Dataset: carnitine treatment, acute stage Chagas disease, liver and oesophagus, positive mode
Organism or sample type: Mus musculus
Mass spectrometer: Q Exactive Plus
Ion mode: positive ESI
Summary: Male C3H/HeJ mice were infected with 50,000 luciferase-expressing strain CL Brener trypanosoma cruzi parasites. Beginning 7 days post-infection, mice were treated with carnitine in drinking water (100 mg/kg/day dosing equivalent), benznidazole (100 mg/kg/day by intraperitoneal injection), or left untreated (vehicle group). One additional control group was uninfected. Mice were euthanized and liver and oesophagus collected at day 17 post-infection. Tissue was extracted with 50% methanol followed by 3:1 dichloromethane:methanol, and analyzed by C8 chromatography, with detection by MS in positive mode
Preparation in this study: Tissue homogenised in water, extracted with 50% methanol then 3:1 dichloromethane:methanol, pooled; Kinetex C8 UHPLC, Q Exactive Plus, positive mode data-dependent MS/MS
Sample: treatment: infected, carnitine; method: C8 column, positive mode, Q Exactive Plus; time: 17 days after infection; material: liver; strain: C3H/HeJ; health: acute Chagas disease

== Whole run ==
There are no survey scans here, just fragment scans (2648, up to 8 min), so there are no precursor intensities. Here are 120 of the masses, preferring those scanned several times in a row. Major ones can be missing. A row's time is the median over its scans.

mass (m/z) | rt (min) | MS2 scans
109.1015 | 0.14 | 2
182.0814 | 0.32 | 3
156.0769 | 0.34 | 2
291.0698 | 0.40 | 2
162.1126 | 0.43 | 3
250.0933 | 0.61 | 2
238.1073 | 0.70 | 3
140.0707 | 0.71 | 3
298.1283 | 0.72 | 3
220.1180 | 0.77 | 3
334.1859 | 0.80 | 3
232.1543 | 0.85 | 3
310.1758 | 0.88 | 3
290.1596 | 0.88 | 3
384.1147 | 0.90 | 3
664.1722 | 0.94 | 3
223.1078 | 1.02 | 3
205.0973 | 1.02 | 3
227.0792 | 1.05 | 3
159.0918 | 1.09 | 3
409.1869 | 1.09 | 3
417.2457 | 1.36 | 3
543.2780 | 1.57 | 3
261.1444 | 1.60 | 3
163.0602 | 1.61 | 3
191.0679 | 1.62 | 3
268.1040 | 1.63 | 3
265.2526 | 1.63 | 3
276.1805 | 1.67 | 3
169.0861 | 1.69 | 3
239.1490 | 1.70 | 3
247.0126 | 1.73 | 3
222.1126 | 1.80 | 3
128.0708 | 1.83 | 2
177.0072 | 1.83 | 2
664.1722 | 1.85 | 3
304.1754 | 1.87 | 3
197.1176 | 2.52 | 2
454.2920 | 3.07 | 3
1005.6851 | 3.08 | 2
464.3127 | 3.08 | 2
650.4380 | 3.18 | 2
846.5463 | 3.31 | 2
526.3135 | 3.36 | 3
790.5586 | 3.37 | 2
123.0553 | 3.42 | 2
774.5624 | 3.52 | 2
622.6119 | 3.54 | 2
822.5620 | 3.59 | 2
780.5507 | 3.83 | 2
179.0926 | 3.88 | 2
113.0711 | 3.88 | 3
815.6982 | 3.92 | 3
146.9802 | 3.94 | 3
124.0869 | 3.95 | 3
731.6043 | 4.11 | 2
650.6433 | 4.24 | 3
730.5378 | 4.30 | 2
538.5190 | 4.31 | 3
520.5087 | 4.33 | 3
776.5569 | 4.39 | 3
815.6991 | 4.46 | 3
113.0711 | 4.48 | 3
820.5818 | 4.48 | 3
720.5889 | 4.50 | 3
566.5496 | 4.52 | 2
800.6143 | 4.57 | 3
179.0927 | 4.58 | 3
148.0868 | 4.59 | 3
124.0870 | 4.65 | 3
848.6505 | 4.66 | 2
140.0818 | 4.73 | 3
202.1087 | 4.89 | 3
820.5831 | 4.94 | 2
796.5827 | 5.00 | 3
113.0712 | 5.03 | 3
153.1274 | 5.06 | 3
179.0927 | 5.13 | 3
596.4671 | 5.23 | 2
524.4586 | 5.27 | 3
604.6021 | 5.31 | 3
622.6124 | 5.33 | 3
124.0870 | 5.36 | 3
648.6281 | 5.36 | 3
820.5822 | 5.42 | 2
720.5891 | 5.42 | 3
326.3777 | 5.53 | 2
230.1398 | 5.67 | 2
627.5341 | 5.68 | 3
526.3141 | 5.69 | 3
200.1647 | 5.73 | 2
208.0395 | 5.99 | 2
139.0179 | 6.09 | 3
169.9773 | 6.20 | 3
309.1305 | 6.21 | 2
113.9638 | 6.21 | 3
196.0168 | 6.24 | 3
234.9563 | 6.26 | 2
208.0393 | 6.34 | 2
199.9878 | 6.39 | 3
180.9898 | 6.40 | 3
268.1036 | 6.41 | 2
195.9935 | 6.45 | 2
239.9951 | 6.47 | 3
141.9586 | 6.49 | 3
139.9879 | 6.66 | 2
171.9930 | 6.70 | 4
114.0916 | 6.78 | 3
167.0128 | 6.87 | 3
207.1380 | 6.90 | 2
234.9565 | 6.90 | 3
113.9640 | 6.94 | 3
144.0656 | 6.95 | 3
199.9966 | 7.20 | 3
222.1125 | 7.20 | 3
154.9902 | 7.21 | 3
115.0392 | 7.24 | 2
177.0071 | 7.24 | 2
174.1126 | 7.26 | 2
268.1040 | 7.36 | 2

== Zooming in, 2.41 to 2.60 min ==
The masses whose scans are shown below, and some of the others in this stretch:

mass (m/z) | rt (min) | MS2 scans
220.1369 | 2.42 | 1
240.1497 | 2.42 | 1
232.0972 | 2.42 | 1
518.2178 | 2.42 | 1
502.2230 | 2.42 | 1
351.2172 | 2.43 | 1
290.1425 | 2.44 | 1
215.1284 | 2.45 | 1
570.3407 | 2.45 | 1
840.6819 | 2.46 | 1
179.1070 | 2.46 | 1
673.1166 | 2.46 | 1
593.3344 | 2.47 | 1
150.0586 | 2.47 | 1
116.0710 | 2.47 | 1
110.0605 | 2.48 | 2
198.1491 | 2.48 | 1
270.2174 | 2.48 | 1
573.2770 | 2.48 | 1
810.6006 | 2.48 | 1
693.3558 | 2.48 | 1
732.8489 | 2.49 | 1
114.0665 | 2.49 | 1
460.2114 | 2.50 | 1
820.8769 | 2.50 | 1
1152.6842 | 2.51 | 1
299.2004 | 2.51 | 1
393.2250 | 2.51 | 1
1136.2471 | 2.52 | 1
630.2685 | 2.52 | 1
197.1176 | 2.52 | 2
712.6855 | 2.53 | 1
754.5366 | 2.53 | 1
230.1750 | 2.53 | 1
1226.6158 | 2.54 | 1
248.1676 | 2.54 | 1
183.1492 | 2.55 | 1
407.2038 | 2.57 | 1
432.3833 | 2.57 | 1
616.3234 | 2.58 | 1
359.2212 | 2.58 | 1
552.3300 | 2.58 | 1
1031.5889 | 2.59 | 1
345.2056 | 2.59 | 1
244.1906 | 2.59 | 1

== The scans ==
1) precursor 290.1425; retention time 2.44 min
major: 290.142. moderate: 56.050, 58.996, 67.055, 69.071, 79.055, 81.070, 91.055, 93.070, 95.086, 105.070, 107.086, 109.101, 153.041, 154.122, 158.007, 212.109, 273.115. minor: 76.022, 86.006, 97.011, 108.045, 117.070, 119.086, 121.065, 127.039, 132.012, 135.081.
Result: Fragment formulas: 273.115 C13H21O4S+, 109.101 C8H13+, 93.070 C7H9+, 91.055 C7H7+, 81.070 C6H9+, 67.055 C5H7+. Tentative composition C13H24NO4S+.

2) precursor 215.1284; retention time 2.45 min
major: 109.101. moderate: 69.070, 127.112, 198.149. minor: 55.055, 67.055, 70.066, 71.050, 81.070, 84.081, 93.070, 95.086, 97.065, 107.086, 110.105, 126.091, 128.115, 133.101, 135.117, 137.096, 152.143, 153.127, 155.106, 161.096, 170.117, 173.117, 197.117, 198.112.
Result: Assigned product ions: 127.112 C8H15O+, 109.101 C8H13+, 69.070 C5H9+. C11H19O4+; most likely C11H18O4 as [M+H]+. No structure assigned.

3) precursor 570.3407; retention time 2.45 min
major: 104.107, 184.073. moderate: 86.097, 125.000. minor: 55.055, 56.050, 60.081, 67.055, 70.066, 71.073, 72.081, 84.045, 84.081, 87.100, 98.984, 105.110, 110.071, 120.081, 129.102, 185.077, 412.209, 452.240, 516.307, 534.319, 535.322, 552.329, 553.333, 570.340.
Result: Peaks explained: 184.073 C5H15NO4P+, 104.107 C5H14NO+. A weak lead: LPC 18:1;O3, C26H52NO10P, [M+H]+.

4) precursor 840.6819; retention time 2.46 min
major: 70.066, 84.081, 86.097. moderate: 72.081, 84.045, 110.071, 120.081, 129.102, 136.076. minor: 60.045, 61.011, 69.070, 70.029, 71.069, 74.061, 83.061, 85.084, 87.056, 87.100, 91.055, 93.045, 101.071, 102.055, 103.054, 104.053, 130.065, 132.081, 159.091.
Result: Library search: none. No confident formula. Small ions: 110.071 C5H8N3+, 86.097 C5H12N+, 84.081 C5H10N+, 84.045 C4H6NO+, 70.066 C4H8N+.

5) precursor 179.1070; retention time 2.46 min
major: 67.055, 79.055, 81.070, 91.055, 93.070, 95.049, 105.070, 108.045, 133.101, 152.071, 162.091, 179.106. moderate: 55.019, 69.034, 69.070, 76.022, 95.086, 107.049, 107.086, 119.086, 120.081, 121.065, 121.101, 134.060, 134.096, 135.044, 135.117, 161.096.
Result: Comes out with scan 2, and together they fit one molecule, C11H18O4, as [M+H]+ there and [M+H-2H2O]+ here. From this scan alone: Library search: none. No confident formula. Losses from the precursor: CO2 to 135.117, CH2O2 to 133.101, C2H4O2 to 119.086. Small ions: 105.070 C8H9+, 95.049 C6H7O+, 93.070 C7H9+, 91.055 C7H7+, 79.055 C6H7+.

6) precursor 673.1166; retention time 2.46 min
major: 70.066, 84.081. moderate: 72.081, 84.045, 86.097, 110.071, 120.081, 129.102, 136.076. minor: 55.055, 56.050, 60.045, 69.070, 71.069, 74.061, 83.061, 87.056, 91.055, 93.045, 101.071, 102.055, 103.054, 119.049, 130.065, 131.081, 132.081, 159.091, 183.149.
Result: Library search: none. No confident formula. Small ions: 110.071 C5H8N3+, 86.097 C5H12N+, 84.081 C5H10N+, 84.045 C4H6NO+, 70.066 C4H8N+.

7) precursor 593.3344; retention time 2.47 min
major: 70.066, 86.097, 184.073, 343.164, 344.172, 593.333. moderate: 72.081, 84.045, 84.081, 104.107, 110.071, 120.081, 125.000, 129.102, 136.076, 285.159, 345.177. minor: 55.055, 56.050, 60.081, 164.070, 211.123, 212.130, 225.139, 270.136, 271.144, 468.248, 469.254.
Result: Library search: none. No confident formula. Small ions: 110.071 C5H8N3+, 104.107 C5H14NO+, 86.097 C5H12N+, 84.081 C5H10N+, 70.066 C4H8N+.

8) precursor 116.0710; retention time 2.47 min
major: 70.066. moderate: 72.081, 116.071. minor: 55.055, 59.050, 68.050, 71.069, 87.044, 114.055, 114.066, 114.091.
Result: Fragment formulas: 72.081 C4H10N+, 70.066 C4H8N+. [M+H]+ of C5H9NO2; best candidate, uncertain: Proline, O=C(O)C1CCCN1. Class: Carboxylic acids and derivatives.
Candidates for C5H9NO2 [M+H]+, with the chance of each:
- Proline, O=C(O)C1CCCN1 (0.68)
- 2-imino-3-methylbutanoic acid, CC(C)C(=N)C(=O)O (0.04)
- 2-(prop-1-enylamino)acetic acid, CC=CNCC(=O)O (0.03)
- something else (0.25)

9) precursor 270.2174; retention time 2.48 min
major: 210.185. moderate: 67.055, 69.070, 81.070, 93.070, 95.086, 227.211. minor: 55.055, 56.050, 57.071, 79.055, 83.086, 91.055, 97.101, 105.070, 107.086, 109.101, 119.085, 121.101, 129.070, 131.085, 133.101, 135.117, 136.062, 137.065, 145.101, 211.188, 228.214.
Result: C14H28N3O2+; most likely C14H27N3O2 as [M+H]+. No structure assigned. A better scan would help confirm this.

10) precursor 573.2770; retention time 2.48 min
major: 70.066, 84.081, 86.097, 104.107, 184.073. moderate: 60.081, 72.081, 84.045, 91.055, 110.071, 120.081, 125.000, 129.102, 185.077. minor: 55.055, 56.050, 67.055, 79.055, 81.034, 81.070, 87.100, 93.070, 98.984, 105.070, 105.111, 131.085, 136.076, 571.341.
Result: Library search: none. No confident formula. Small ions: 104.107 C5H14NO+, 86.097 C5H12N+, 84.081 C5H10N+, 72.081 C4H10N+, 70.066 C4H8N+.

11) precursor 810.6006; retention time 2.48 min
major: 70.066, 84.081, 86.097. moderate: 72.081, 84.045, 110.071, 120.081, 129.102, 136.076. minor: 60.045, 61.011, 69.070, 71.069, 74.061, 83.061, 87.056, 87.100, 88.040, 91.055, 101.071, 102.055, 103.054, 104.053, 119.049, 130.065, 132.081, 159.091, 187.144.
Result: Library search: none. No confident formula. Small ions: 120.081 C8H10N+, 86.097 C5H12N+, 84.081 C5H10N+, 84.045 C4H6NO+, 70.066 C4H8N+.

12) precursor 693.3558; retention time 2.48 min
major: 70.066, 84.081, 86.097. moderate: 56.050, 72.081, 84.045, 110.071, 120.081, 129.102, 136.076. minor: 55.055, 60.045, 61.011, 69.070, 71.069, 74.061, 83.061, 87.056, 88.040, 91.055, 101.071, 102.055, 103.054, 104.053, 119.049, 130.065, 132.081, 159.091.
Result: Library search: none. No confident formula. Small ions: 86.097 C5H12N+, 84.081 C5H10N+, 84.045 C4H6NO+, 72.081 C4H10N+, 70.066 C4H8N+.

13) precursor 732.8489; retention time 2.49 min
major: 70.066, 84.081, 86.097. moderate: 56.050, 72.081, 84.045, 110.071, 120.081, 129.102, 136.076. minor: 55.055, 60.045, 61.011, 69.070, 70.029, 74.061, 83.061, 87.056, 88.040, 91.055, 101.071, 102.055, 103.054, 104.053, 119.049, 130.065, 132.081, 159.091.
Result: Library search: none. No confident formula. Small ions: 110.071 C5H8N3+, 86.097 C5H12N+, 84.081 C5H10N+, 84.045 C4H6NO+, 70.066 C4H8N+.

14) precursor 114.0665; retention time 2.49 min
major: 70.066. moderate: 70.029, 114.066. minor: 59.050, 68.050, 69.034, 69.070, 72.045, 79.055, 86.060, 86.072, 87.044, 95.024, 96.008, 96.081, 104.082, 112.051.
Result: C4H8N3O+; most likely C4H7N3O as [M+H]+. No structure assigned.

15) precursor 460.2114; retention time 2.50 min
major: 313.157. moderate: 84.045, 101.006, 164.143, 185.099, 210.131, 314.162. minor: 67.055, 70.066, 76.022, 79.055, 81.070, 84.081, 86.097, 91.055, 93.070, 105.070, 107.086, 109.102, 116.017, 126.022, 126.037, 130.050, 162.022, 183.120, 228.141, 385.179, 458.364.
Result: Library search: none. Candidate ion formulas, none certain: C20H34N3O7S+, score 0.10. Small ions: 164.143 C11H18N+, 93.070 C7H9+, 84.045 C4H6NO+, 81.070 C6H9+, 67.055 C5H7+.

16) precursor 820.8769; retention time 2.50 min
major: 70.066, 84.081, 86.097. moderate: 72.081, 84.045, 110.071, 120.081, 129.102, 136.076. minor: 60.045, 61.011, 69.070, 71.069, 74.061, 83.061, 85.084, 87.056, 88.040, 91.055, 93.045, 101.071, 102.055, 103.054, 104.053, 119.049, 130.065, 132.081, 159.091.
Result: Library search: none. No confident formula. Small ions: 120.081 C8H10N+, 110.071 C5H8N3+, 86.097 C5H12N+, 84.081 C5H10N+, 70.066 C4H8N+.

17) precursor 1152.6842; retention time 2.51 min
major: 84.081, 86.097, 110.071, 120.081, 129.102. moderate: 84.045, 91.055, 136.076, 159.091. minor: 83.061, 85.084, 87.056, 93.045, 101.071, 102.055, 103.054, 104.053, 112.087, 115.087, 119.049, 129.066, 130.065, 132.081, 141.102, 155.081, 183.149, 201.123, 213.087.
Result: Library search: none. No confident formula. Small ions: 120.081 C8H10N+, 110.071 C5H8N3+, 86.097 C5H12N+, 84.081 C5H10N+, 84.045 C4H6NO+.

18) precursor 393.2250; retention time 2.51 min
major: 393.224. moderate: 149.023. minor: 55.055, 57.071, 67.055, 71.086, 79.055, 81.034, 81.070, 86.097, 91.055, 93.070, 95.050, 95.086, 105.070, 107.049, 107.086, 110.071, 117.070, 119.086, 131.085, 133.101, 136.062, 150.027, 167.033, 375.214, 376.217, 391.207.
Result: Fragments: 375.214 C20H32NaO5+, 149.023 C8H5O3+, 71.086 C5H11+, 57.071 C4H9+. Tentative composition C20H34NaO6+.

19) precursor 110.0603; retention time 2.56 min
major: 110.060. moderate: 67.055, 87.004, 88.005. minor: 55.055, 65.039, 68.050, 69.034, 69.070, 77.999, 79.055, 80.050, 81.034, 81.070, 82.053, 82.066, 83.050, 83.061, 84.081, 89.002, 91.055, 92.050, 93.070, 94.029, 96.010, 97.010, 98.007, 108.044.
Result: Composition C6H8NO+; not identified further. A better scan would help confirm this.

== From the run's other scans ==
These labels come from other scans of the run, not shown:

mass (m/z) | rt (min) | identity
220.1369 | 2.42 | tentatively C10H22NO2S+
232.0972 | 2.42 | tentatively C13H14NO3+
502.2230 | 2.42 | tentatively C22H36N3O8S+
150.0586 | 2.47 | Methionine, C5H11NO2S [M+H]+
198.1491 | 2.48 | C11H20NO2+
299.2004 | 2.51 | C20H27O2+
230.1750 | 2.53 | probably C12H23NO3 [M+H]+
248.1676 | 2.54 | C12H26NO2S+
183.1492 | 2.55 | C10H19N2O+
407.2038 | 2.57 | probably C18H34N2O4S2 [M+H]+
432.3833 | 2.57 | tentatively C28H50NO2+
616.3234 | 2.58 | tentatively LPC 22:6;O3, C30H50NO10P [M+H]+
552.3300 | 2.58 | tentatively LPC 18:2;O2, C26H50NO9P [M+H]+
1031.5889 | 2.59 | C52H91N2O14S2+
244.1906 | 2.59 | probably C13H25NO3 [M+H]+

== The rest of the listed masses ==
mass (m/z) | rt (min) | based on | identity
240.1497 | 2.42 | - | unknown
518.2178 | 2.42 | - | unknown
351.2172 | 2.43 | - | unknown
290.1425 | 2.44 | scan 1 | tentatively C13H24NO4S+
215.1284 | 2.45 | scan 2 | probably C11H18O4 [M+H]+
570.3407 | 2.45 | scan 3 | tentatively LPC 18:1;O3, C26H52NO10P [M+H]+
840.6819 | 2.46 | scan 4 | unknown
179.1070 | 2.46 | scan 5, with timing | probably [M+H-2H2O]+ of the molecule that gives 215.1284 (C11H18O4)
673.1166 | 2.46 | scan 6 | unknown
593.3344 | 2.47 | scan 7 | unknown
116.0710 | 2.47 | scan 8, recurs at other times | tentatively Proline, C5H9NO2 [M+H]+ (perhaps background, or a peak's tail)
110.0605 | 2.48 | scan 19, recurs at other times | probably C6H8NO+ (perhaps background, or a peak's tail)
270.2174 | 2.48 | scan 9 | probably C14H27N3O2 [M+H]+
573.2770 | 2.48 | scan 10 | unknown
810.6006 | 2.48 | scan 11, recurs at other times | unknown (perhaps background, or a peak's tail)
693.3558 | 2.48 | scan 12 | unknown
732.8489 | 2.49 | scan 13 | unknown
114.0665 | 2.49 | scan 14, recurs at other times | probably C4H7N3O [M+H]+ (perhaps background, or a peak's tail)
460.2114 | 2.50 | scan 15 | unknown
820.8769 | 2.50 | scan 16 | unknown
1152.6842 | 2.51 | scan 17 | unknown
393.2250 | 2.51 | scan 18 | tentatively C20H34NaO6+
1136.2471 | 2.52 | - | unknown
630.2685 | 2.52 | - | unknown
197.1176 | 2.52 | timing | probably [M+H-H2O]+ of the molecule that gives 215.1284 (C11H18O4)
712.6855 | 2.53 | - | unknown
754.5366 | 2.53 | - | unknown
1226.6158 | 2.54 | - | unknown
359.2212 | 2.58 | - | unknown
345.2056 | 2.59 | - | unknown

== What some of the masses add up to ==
- At 2.45 min, 3 masses probably come from one molecule, C11H18O4: 215.1284 [M+H]+, 197.1176 [M+H-H2O]+ and 179.1070 [M+H-2H2O]+.